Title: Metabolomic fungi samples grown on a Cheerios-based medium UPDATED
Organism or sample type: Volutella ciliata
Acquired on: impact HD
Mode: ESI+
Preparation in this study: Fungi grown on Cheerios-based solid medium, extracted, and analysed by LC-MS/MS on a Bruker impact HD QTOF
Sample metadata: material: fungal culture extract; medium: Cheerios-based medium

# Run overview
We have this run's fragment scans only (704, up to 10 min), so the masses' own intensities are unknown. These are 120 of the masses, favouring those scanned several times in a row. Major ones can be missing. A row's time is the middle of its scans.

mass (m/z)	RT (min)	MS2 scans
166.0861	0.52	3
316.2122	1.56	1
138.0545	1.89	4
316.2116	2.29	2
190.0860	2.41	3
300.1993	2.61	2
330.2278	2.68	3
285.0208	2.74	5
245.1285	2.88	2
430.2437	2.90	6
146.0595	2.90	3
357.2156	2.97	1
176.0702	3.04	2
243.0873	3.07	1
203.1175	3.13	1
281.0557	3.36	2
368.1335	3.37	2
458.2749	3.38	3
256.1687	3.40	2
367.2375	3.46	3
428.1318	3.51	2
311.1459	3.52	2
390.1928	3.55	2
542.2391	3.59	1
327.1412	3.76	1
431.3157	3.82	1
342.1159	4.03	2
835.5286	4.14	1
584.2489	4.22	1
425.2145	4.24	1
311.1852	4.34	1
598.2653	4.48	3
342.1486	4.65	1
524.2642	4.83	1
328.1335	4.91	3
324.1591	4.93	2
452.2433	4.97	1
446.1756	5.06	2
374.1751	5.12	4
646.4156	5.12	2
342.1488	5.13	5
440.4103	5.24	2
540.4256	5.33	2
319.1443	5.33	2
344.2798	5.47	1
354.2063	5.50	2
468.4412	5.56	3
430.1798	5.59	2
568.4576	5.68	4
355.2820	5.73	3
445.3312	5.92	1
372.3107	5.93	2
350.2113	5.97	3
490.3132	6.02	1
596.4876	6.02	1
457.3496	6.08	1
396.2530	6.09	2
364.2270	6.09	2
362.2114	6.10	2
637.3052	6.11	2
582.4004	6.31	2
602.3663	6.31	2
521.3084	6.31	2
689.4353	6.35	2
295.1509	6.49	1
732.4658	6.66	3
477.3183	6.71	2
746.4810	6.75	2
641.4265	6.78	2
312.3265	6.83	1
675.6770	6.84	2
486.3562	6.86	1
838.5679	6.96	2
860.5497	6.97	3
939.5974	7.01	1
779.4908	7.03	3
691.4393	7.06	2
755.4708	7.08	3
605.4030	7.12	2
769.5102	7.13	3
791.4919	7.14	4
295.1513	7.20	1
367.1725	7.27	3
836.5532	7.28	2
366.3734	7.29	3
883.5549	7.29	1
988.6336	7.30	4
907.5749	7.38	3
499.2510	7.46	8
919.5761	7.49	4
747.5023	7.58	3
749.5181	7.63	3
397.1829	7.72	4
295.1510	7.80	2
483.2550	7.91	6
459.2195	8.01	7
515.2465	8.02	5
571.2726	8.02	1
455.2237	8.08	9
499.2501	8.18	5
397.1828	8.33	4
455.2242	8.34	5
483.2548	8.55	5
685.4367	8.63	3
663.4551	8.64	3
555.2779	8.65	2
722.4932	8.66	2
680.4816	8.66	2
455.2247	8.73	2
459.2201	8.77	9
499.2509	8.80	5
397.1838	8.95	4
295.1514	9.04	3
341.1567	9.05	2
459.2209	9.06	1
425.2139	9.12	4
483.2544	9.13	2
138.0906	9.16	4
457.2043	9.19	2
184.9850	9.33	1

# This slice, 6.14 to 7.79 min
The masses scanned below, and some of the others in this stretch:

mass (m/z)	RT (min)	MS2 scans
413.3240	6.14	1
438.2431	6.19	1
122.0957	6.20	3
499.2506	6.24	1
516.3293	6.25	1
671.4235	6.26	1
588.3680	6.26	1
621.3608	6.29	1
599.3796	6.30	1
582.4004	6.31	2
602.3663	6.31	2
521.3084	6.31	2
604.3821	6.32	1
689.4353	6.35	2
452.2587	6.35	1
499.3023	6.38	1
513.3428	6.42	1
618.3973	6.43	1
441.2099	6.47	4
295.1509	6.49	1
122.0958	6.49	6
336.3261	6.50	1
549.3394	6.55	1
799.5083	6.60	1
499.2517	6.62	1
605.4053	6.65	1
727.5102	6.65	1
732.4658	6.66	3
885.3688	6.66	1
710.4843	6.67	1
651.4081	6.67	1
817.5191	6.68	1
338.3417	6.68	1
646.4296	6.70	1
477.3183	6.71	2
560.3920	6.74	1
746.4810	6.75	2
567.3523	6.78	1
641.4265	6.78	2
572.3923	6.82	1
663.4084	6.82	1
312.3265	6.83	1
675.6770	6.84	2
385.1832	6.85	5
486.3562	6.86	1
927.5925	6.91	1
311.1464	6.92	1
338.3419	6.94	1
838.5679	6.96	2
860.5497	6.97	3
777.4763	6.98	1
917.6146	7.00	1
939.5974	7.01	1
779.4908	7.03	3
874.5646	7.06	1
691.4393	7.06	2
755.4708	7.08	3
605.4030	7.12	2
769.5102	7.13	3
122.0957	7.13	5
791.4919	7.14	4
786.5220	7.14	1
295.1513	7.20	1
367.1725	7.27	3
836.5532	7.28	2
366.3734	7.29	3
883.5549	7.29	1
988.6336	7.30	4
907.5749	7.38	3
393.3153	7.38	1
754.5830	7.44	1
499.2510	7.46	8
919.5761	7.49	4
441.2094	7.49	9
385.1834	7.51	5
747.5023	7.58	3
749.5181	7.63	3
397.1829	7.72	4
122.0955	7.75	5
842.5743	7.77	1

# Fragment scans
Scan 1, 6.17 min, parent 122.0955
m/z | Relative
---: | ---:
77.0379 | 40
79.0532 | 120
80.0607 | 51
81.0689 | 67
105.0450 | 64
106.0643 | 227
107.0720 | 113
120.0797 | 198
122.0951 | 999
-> Ion C8H12N+, likely [M+H]+ of C8H11N; structure open. Estimated probability 0.88.
Peak formulas, by exact mass:
  77.0379 C6H5+
  79.0532 C6H7+
  81.0689 C6H9+
  106.0643 C7H8N+
  107.0720 C7H9N+•
  122.0951 precursor
Candidates for C8H11N [M+H]+, with the chance of each:
  2,4,6-Trimethylpyridine, Cc1cc(C)nc(C)c1: 21%
  3,5-Xylidine, Cc1cc(C)cc(N)c1: 4%
  2,3-Xylidine, Cc1cccc(N)c1C: 3%
  2,4-Dimethylaniline, Cc1ccc(N)c(C)c1: 3%
  not listed: 69%

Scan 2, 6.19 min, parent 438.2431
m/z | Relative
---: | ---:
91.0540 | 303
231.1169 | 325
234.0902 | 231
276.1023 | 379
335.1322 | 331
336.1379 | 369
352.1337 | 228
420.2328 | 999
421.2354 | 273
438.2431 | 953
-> Losses from the precursor: H2O to 420.2328. Low-mass fragments fit 91.0540 C7H7+. Commonly read as 91.0540 (benzyl or tropylium), though other structures fit. Formula: undetermined. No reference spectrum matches.

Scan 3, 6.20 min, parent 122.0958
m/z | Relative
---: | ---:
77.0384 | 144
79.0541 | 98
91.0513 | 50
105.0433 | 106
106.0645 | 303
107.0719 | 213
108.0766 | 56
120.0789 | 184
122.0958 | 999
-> Ion C8H12N+, likely [M+H]+ of C8H11N; structure open. Estimated probability 0.88.
Peak formulas, by exact mass:
  77.0384 C6H5+
  79.0541 C6H7+
  106.0645 C7H8N+
  107.0719 C7H9N+•
  122.0958 precursor
Candidates for C8H11N [M+H]+, with the chance of each:
  2,4,6-Trimethylpyridine, Cc1cc(C)nc(C)c1: 21%
  3,5-Xylidine, Cc1cc(C)cc(N)c1: 4%
  2,3-Xylidine, Cc1cccc(N)c1C: 3%
  2,4-Dimethylaniline, Cc1ccc(N)c(C)c1: 3%
  not listed: 69%

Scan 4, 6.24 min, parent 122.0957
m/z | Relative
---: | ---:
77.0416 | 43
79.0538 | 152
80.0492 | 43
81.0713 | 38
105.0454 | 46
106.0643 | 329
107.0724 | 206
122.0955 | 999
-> Ion C8H12N+, likely [M+H]+ of C8H11N; structure open. Estimated probability 0.88.
Peak formulas, by exact mass:
  79.0538 C6H7+
  80.0492 C5H6N+
  106.0643 C7H8N+
  107.0724 C7H9N+•
  122.0955 precursor
Candidates for C8H11N [M+H]+, with the chance of each:
  2,4,6-Trimethylpyridine, Cc1cc(C)nc(C)c1: 21%
  3,5-Xylidine, Cc1cc(C)cc(N)c1: 4%
  2,3-Xylidine, Cc1cccc(N)c1C: 3%
  2,4-Dimethylaniline, Cc1ccc(N)c(C)c1: 3%
  not listed: 69%

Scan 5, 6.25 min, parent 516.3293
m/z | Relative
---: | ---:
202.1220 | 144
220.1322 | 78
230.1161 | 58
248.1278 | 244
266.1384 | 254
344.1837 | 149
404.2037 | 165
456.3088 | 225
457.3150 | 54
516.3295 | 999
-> Ion C28H47NNaO6+, likely [M+Na]+ of C28H47NO6; structure open. Estimated probability 0.92.
Peak formulas, by exact mass:
  202.1220 C13H16NO+
  220.1322 C13H18NO2+
  230.1161 C14H16NO2+
  248.1278 C14H18NO3+
  266.1384 C14H20NO4+
  344.1837 C18H27NNaO4+
  404.2037 C20H31NNaO6+
  516.3295 precursor

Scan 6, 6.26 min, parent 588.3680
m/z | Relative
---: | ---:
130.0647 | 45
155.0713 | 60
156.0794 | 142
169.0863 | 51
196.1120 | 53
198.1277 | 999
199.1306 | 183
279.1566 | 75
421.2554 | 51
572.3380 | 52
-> Ion formula probably C37H50NO5+. Estimated probability 0.55.
Peak formulas, by exact mass:
  130.0647 C9H8N+
  156.0794 C11H10N+
  196.1120 C14H14N+
  198.1277 C14H16N+
  279.1566 C16H23O4+
Candidates for C37H49NO5 [M+H]+, with the chance of each:
  terpendole L, CC(C)=CCc1cccc2[nH]c3c(c12)CC1CCC2(O)C45OC4C4OC(C=C(C)C)OC(C)(C)C4OC5CCC2(C)C31C: 38%
  Tolypocladin L, CC(C)=CCc1ccc2c3c([nH]c2c1)C1(C)C(CCC2(O)C45OC4C4OC(C=C(C)C)OC(C)(C)C4OC5CCC12C)C3: 4%
  not listed: 58%

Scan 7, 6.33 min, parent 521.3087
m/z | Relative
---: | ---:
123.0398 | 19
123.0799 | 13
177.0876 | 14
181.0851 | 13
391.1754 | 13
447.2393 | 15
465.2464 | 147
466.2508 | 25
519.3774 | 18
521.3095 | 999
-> Ion C27H46NaO8+, likely [M+Na]+ of C27H46O8; structure open. A better scan would help confirm this. Estimated probability 0.80.
Peak formulas, by exact mass:
  177.0876 C9H14NaO2+
  181.0851 C10H13O3+
  465.2464 C23H38NaO8+
  521.3095 precursor

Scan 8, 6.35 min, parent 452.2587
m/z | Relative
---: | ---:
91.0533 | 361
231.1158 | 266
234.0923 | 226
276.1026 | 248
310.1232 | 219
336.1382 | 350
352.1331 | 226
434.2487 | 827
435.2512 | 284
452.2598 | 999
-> Low-mass fragments fit 91.0533 C7H7+. Commonly read as 91.0533 (benzyl or tropylium), though other structures fit. Formula: undetermined. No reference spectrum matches.

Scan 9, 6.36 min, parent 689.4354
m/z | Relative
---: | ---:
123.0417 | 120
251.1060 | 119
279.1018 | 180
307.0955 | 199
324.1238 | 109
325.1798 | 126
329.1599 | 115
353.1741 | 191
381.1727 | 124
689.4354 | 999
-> Formula: undetermined. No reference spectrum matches.

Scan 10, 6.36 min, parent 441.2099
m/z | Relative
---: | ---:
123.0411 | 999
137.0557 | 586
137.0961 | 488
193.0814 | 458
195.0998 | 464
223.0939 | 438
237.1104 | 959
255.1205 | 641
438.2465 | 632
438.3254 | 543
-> Ion C20H34NaO9+, likely [M+Na]+ of C20H34O9; structure open. A better scan would help confirm this. Estimated probability 0.81.
Peak formulas, by exact mass:
  137.0961 C9H13O+
  195.0998 C11H15O3+
  223.0939 C10H16NaO4+
  237.1104 C13H17O4+

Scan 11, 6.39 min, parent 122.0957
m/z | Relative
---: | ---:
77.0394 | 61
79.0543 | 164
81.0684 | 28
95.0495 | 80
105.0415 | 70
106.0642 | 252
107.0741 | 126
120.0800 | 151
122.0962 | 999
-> Low-mass fragments fit 120.0800 C8H10N+, 106.0642 C7H8N+, 79.0543 C6H7+. Commonly read as 120.0800 (phenylalanine immonium), though other structures fit. Candidate ion formulas, none certain: C8H12N+, score 0.48. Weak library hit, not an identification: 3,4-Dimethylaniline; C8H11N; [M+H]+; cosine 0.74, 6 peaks.

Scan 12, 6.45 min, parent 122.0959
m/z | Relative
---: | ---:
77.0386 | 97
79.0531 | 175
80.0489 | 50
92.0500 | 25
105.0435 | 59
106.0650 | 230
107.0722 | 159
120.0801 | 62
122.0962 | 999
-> Ion C8H12N+, likely [M+H]+ of C8H11N; structure open. Estimated probability 0.89.
Peak formulas, by exact mass:
  77.0386 C6H5+
  79.0531 C6H7+
  80.0489 C5H6N+
  92.0500 C6H6N+
  106.0650 C7H8N+
  107.0722 C7H9N+•
  122.0962 precursor
Candidates for C8H11N [M+H]+, with the chance of each:
  2,4,6-Trimethylpyridine, Cc1cc(C)nc(C)c1: 21%
  3,5-Xylidine, Cc1cc(C)cc(N)c1: 4%
  2,3-Xylidine, Cc1cccc(N)c1C: 3%
  2,4-Dimethylaniline, Cc1ccc(N)c(C)c1: 3%
  not listed: 69%

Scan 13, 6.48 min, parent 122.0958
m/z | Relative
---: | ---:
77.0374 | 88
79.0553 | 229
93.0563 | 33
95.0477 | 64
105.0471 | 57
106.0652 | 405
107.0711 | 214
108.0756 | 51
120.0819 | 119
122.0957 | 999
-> Ion formula probably C8H12N+. A better scan would help confirm this.

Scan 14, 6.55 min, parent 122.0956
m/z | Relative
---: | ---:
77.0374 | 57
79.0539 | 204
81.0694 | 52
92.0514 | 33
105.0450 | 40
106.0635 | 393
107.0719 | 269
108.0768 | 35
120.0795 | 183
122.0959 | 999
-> Ion C8H12N+, likely [M+H]+ of C8H11N; structure open.

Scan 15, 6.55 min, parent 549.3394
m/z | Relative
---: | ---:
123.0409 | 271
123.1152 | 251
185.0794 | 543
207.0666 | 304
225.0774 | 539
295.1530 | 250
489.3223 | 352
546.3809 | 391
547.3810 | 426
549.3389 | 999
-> Ion formula probably C29H50NaO8+. Estimated probability 0.57.
Peak formulas, by exact mass:
  185.0794 C9H13O4+
  295.1530 C16H23O5+
  549.3389 precursor

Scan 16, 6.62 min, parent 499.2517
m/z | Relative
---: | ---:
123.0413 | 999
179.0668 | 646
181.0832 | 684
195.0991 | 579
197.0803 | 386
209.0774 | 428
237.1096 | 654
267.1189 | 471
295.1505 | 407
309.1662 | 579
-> Candidate ion formulas, none certain: C23H40NaO10+, score 0.15. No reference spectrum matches.

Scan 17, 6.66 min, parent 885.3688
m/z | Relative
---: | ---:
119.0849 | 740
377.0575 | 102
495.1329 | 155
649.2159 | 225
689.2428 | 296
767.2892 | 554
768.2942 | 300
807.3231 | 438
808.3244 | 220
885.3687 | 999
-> [M+H]+ of C53H58O8P2; best candidate, uncertain: CC(C)(c1ccccc1)c1ccc(OP2(=O)OCC3(CO2)COP(=O)(Oc2ccc(C(C)(C)c4ccccc4)cc2C(C)(C)c2ccccc2)OC3)c(C(C)(C)c2ccccc2)c1. Estimated probability 0.54.
Peak formulas, by exact mass:
  119.0849 C9H11+
  808.3244 C47H54O8P2+•
  885.3687 precursor
Candidates for C53H58O8P2 [M+H]+, with the chance of each:
  CC(C)(c1ccccc1)c1ccc(OP2(=O)OCC3(CO2)COP(=O)(Oc2ccc(C(C)(C)c4ccccc4)cc2C(C)(C)c2ccccc2)OC3)c(C(C)(C)c2ccccc2)c1: 54%
  not listed: 46%

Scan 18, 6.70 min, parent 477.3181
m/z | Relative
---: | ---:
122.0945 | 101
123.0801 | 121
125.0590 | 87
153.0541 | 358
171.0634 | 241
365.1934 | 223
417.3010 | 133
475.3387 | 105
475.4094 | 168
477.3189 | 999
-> Ion C26H46NaO6+, likely [M+Na]+ of C26H46O6; structure open. A better scan would help confirm this. Estimated probability 0.84.
Peak formulas, by exact mass:
  125.0590 C7H9O2+
  153.0541 C8H9O3+
  365.1934 C18H30NaO6+
  477.3189 precursor

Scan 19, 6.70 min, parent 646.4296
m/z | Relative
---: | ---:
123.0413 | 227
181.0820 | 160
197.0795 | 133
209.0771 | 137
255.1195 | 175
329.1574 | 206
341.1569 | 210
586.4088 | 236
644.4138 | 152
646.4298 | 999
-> Losses from the precursor: C2H4O2 to 586.4088. Formula: undetermined. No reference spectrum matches.

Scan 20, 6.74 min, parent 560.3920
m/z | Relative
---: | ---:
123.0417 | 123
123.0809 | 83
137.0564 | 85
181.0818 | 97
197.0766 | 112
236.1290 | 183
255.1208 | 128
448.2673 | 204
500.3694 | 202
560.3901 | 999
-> Ion formula probably C31H55NNaO6+. A better scan would help confirm this. Estimated probability 0.72.
Peak formulas, by exact mass:
  137.0564 C6H10NaO2+
  181.0818 C8H14NaO3+
  197.0766 C8H14NaO4+
  255.1208 C13H19O5+
  448.2673 C23H39NNaO6+
  500.3694 C29H51NNaO4+
  560.3901 precursor

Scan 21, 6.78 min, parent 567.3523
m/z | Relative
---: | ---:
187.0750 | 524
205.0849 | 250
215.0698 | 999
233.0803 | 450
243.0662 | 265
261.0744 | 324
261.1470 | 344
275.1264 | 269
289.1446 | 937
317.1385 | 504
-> Formula: undetermined. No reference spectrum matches.

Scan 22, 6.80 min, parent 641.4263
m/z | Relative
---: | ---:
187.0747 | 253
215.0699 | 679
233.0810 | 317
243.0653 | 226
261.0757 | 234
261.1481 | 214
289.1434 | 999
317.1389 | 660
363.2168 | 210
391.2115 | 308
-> Ion formula probably C35H61O10+. Another ion of the same compound would help confirm this. Estimated probability 0.73.
Peak formulas, by exact mass:
  187.0747 C12H11O2+
  215.0699 C13H11O3+
  233.0810 C13H13O4+
  243.0653 C14H11O4+
  261.0757 C14H13O5+
  261.1481 C16H21O3+
  289.1434 C17H21O4+
  363.2168 C21H31O5+

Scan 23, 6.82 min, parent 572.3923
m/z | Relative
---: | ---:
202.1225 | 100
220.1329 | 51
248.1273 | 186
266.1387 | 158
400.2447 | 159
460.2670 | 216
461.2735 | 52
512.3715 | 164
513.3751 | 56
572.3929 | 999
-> Losses from the precursor: C2H4O2 to 512.3715. Formula: undetermined. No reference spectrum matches.

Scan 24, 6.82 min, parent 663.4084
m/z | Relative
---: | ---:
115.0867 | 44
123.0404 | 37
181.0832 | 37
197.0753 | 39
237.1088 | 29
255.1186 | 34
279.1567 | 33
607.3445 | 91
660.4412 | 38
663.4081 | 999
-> Ion C35H60NaO10+, likely [M+Na]+ of C35H60O10; structure open. A better scan would help confirm this. Estimated probability 0.72.
Peak formulas, by exact mass:
  181.0832 C8H14NaO3+
  237.1088 C11H18NaO4+
  255.1186 C11H20NaO5+
  607.3445 C31H52NaO10+
  663.4081 precursor

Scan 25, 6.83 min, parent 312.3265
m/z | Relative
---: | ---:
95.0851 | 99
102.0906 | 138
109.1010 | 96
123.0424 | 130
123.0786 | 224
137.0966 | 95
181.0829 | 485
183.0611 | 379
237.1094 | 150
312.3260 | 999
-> Ion formula probably C20H42NO+. The call may need more than this one scan. Much of the strong signal is not assigned to this ion.

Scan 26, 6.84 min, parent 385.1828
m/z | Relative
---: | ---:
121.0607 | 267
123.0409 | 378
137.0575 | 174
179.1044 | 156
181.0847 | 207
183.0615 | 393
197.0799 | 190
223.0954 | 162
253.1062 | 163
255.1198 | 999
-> Ion formula probably C17H30NaO8+. Estimated probability 0.60.
Peak formulas, by exact mass:
  137.0575 C6H10NaO2+
  179.1044 C9H16NaO2+
  181.0847 C10H13O3+
  183.0615 C7H12NaO4+
  197.0799 C10H13O4+
  255.1198 C11H20NaO5+

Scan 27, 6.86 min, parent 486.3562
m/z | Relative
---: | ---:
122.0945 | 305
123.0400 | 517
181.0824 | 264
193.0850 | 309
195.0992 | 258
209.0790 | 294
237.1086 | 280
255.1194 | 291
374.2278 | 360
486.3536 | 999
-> Formula: undetermined. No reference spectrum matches.

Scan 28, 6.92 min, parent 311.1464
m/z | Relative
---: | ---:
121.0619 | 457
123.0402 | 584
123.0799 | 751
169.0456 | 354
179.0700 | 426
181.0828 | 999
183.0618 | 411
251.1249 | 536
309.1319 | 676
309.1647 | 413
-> Losses from the precursor: C2H4O2 to 251.1249. Formula: undetermined. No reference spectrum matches.

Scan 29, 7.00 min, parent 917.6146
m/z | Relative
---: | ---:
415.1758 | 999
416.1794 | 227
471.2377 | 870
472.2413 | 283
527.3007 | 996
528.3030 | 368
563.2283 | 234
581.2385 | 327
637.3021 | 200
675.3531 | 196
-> Ion formula probably C56H85O10+. Estimated probability 0.82.
Peak formulas, by exact mass:
  471.2377 C27H35O7+
  527.3007 C31H43O7+
  581.2385 C32H37O10+
  675.3531 C40H51O9+

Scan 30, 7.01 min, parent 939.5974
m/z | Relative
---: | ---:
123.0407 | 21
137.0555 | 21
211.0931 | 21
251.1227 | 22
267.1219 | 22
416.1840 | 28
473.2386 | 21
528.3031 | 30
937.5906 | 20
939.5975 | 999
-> [M+Na]+ of C56H84O10; best candidate, uncertain: CC(C)(C)c1cc(CCC(=O)OCC(CO)(COC(=O)CCc2cc(C(C)(C)C)c(O)c(C(C)(C)C)c2)COC(=O)CCc2cc(C(C)(C)C)c(O)c(C(C)(C)C)c2)cc(C(C)(C)C)c1O. Another ion of the same compound would help confirm this. Estimated probability 0.68.
Peak formulas, by exact mass:
  211.0931 C9H16NaO4+
  267.1219 C14H19O5+
  473.2386 C23H37O10+
  528.3031 C29H45NaO7+•

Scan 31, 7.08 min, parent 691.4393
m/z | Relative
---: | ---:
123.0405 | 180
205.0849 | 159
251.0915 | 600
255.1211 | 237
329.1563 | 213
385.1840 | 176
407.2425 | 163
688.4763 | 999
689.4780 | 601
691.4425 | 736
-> Formula: undetermined. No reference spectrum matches.

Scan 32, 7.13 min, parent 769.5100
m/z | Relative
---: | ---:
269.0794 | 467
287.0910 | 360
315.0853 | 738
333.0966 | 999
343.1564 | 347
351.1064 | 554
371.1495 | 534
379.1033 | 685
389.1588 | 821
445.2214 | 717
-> Ion formula probably C42H73O12+. Another ion of the same compound would help confirm this. Estimated probability 0.54.
Peak formulas, by exact mass:
  269.0794 C16H13O4+
  287.0910 C16H15O5+
  315.0853 C17H15O6+
  333.0966 C17H17O7+
  351.1064 C17H19O8+
  389.1588 C21H25O7+

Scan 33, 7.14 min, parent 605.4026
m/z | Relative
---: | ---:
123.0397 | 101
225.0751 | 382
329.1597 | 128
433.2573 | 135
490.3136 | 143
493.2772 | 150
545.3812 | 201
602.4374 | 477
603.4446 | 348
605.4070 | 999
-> Losses from the precursor: C2H4O2 to 545.3812. Formula: undetermined. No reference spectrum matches.

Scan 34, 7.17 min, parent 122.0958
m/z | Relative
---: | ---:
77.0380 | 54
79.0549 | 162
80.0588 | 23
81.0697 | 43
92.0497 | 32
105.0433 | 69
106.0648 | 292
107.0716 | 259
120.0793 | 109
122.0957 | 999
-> Ion C8H12N+, likely [M+H]+ of C8H11N; structure open. A better scan would help confirm this. Estimated probability 0.79.
Peak formulas, by exact mass:
  77.0380 C6H5+
  81.0697 C6H9+
  92.0497 C6H6N+
  106.0648 C7H8N+
  107.0716 C7H9N+•
  122.0957 precursor
Candidates for C8H11N [M+H]+, with the chance of each:
  2,4,6-Trimethylpyridine, Cc1cc(C)nc(C)c1: 28%
  2,3,6-trimethylpyridine, Cc1ccc(C)c(C)n1: 3%
  not listed: 69%

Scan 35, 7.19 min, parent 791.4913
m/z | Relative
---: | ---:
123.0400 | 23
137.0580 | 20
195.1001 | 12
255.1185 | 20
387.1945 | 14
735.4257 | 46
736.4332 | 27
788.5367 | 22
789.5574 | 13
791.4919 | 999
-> Ion formula probably C42H72NaO12+. Estimated probability 0.54.
Peak formulas, by exact mass:
  195.1001 C11H15O3+
  255.1185 C11H20NaO5+
  387.1945 C26H27O3+
  735.4257 C38H64NaO12+
  736.4332 C38H65NaO12+•
  791.4919 precursor

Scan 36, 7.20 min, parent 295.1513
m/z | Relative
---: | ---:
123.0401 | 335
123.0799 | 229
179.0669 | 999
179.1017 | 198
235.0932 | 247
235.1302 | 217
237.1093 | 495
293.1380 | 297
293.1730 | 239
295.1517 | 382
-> Ion formula probably C14H24NaO5+. Estimated probability 0.80.
Peak formulas, by exact mass:
  179.0669 C8H12NaO3+
  235.0932 C11H16NaO4+
  235.1302 C12H20NaO3+
  237.1093 C11H18NaO4+
  295.1517 precursor
Candidates for C14H24O5 [M+Na]+, with the chance of each:
  1,2-bis[(4S)-2,2-dimethyl-1,3-dioxolan-4-yl]but-3-en-2-ol, C=CC(O)(CC1COC(C)(C)O1)C1COC(C)(C)O1: 15%
  not listed: 85%

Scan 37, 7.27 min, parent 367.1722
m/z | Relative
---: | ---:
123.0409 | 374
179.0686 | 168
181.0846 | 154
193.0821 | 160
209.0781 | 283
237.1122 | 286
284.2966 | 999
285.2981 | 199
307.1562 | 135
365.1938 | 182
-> Ion formula probably C17H28NaO7+. The call may need more than this one scan. Estimated probability 0.67.
Peak formulas, by exact mass:
  179.0686 C10H11O3+
  181.0846 C10H13O3+
  193.0821 C9H14NaO3+
  237.1122 C13H17O4+

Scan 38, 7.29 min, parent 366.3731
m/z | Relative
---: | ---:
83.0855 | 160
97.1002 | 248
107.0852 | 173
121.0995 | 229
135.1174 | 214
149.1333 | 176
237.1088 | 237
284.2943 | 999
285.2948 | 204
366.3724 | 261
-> Ion formula C24H48NO+; adduct and structure open.

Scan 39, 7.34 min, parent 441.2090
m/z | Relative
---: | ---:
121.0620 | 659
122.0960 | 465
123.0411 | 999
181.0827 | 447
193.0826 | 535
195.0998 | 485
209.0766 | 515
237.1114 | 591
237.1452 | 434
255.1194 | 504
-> Ion C20H34NaO9+, likely [M+Na]+ of C20H34O9; structure open. A better scan would help confirm this. Estimated probability 0.81.
Peak formulas, by exact mass:
  121.0620 C6H10NaO+
  181.0827 C8H14NaO3+
  193.0826 C9H14NaO3+
  195.0998 C11H15O3+
  237.1114 C13H17O4+
  237.1452 C12H22NaO3+
  255.1194 C11H20NaO5+

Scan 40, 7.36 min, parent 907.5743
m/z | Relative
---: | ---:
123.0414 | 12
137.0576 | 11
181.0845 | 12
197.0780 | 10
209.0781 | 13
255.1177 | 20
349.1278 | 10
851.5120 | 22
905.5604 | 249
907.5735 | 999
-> Ion formula probably C48H84NaO14+. A better scan would help confirm this.

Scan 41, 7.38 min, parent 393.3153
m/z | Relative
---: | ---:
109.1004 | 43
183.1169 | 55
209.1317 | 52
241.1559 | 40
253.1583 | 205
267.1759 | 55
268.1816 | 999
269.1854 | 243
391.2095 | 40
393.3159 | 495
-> Ion C28H41O+, likely [M+H]+ of C28H40O; structure open. A better scan would help confirm this. Estimated probability 0.82.
Peak formulas, by exact mass:
  109.1004 C8H13+
  183.1169 C14H15+
  209.1317 C16H17+
  253.1583 C18H21O+
  268.1816 C19H24O+•
  393.3159 precursor

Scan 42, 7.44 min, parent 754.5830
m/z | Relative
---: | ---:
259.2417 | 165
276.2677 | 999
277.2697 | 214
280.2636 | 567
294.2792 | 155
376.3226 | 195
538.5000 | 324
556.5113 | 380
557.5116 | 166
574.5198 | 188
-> Ion C43H80NO9+, likely [M+H]+ of C43H79NO9; structure open. Estimated probability 0.97.
Peak formulas, by exact mass:
  259.2417 C19H31+
  276.2677 C19H34N+
  280.2636 C18H34NO+
  294.2792 C19H36NO+
  557.5116 C34H69O5+
  574.5198 C37H68NO3+

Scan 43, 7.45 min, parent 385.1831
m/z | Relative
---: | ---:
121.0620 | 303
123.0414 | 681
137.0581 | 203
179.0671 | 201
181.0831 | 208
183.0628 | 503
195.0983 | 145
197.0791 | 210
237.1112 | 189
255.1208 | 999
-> Ion formula probably C17H30NaO8+. Estimated probability 0.60.
Peak formulas, by exact mass:
  121.0620 C6H10NaO+
  179.0671 C8H12NaO3+
  181.0831 C8H14NaO3+
  183.0628 C7H12NaO4+
  195.0983 C9H16NaO3+
  197.0791 C10H13O4+
  255.1208 C13H19O5+

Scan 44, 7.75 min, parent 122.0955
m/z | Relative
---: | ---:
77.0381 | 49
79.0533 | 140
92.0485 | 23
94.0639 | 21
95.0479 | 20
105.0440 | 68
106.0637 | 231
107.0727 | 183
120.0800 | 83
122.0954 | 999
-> Ion C8H12N+, likely [M+H]+ of C8H11N; structure open.

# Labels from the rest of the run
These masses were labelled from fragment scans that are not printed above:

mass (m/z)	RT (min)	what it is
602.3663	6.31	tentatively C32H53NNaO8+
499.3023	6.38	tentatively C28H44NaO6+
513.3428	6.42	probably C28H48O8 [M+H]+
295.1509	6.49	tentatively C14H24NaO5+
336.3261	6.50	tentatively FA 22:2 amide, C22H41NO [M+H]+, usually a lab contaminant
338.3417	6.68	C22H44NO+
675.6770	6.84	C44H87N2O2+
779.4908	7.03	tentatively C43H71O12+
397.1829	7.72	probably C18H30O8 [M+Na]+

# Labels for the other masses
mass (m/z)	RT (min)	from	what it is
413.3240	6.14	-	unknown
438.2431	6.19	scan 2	unknown
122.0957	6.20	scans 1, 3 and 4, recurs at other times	probably C8H11N [M+H]+ (perhaps background, or a peak's tail)
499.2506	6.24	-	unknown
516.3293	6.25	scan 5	probably C28H47NO6 [M+Na]+
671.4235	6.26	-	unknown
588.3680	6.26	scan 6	tentatively C37H50NO5+
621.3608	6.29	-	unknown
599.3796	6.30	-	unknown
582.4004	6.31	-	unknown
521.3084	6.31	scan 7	probably C27H46O8 [M+Na]+
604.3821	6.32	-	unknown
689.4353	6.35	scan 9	unknown
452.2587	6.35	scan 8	unknown
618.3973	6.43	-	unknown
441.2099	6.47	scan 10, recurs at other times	probably C20H34O9 [M+Na]+ (perhaps background, or a peak's tail)
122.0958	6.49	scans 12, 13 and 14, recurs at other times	probably C8H11N [M+H]+ (perhaps background, or a peak's tail)
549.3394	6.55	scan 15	tentatively C29H50NaO8+
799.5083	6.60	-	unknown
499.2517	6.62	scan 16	unknown
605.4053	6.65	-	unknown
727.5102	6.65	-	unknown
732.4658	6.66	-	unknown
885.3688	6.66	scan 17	tentatively CC(C)(c1ccccc1)c1ccc(OP2(=O)OCC3(CO2)COP(=O)(Oc2ccc(C(C)(C)c4ccccc4)cc2C(C)(C)c2ccccc2)OC3)c(C(C)(C)c2ccccc2)c1, C53H58O8P2 [M+H]+, usually a lab contaminant
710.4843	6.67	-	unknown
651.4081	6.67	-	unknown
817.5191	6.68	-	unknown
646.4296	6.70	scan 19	unknown
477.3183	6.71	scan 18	probably C26H46O6 [M+Na]+
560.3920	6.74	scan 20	tentatively C31H55NNaO6+
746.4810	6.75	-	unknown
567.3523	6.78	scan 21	unknown
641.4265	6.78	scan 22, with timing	probably [M+H]+ of the molecule that gives 663.4084 (C35H60O10)
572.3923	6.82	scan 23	unknown
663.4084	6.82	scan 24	probably C35H60O10 [M+Na]+
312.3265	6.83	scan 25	tentatively C20H42NO+ (the spectrum may be mixed)
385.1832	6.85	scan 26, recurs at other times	tentatively C17H30NaO8+ (perhaps background, or a peak's tail)
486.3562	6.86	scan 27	unknown
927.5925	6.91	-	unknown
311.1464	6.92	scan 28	unknown
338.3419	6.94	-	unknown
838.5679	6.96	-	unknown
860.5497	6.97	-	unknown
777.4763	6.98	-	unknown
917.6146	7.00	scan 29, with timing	probably [M+H]+ of the molecule that gives 939.5974 (C56H84O10), usually a lab contaminant
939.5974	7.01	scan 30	tentatively CC(C)(C)c1cc(CCC(=O)OCC(CO)(COC(=O)CCc2cc(C(C)(C)C)c(O)c(C(C)(C)C)c2)COC(=O)CCc2cc(C(C)(C)C)c(O)c(C(C)(C)C)c2)cc(C(C)(C)C)c1O, C56H84O10 [M+Na]+, usually a lab contaminant
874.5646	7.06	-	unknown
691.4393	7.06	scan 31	unknown
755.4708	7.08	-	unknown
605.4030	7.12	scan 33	unknown
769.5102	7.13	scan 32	tentatively C42H73O12+
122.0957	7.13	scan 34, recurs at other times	probably C8H11N [M+H]+ (perhaps background, or a peak's tail)
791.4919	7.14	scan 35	tentatively C42H72NaO12+
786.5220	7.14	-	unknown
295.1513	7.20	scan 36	tentatively C14H24NaO5+
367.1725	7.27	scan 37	tentatively C17H28NaO7+
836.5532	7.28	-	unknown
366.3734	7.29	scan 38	probably C24H48NO+
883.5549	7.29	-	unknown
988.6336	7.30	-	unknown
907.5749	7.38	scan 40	tentatively C48H84NaO14+
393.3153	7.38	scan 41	probably C28H40O [M+H]+
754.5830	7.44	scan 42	probably C43H79NO9 [M+H]+
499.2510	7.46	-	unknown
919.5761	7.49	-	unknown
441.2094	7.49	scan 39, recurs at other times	probably C20H34O9 [M+Na]+ (perhaps background, or a peak's tail)
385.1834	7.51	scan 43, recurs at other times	tentatively C17H30NaO8+ (perhaps background, or a peak's tail)
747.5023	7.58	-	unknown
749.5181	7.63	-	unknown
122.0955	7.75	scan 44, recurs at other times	probably C8H11N [M+H]+ (perhaps background, or a peak's tail)
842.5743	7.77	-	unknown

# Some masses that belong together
- At 6.82 min, 2 masses probably come from one molecule, C35H60O10: 663.4084 [M+Na]+ and 641.4265 [M+H]+.
- At 7.01 min, 2 masses probably come from one molecule, tentatively CC(C)(C)c1cc(CCC(=O)OCC(CO)(COC(=O)CCc2cc(C(C)(C)C)c(O)c(C(C)(C)C)c2)COC(=O)CCc2cc(C(C)(C)C)c(O)c(C(C)(C)C)c2)cc(C(C)(C)C)c1O (C56H84O10), usually a lab contaminant: 939.5974 [M+Na]+ and 917.6146 [M+H]+.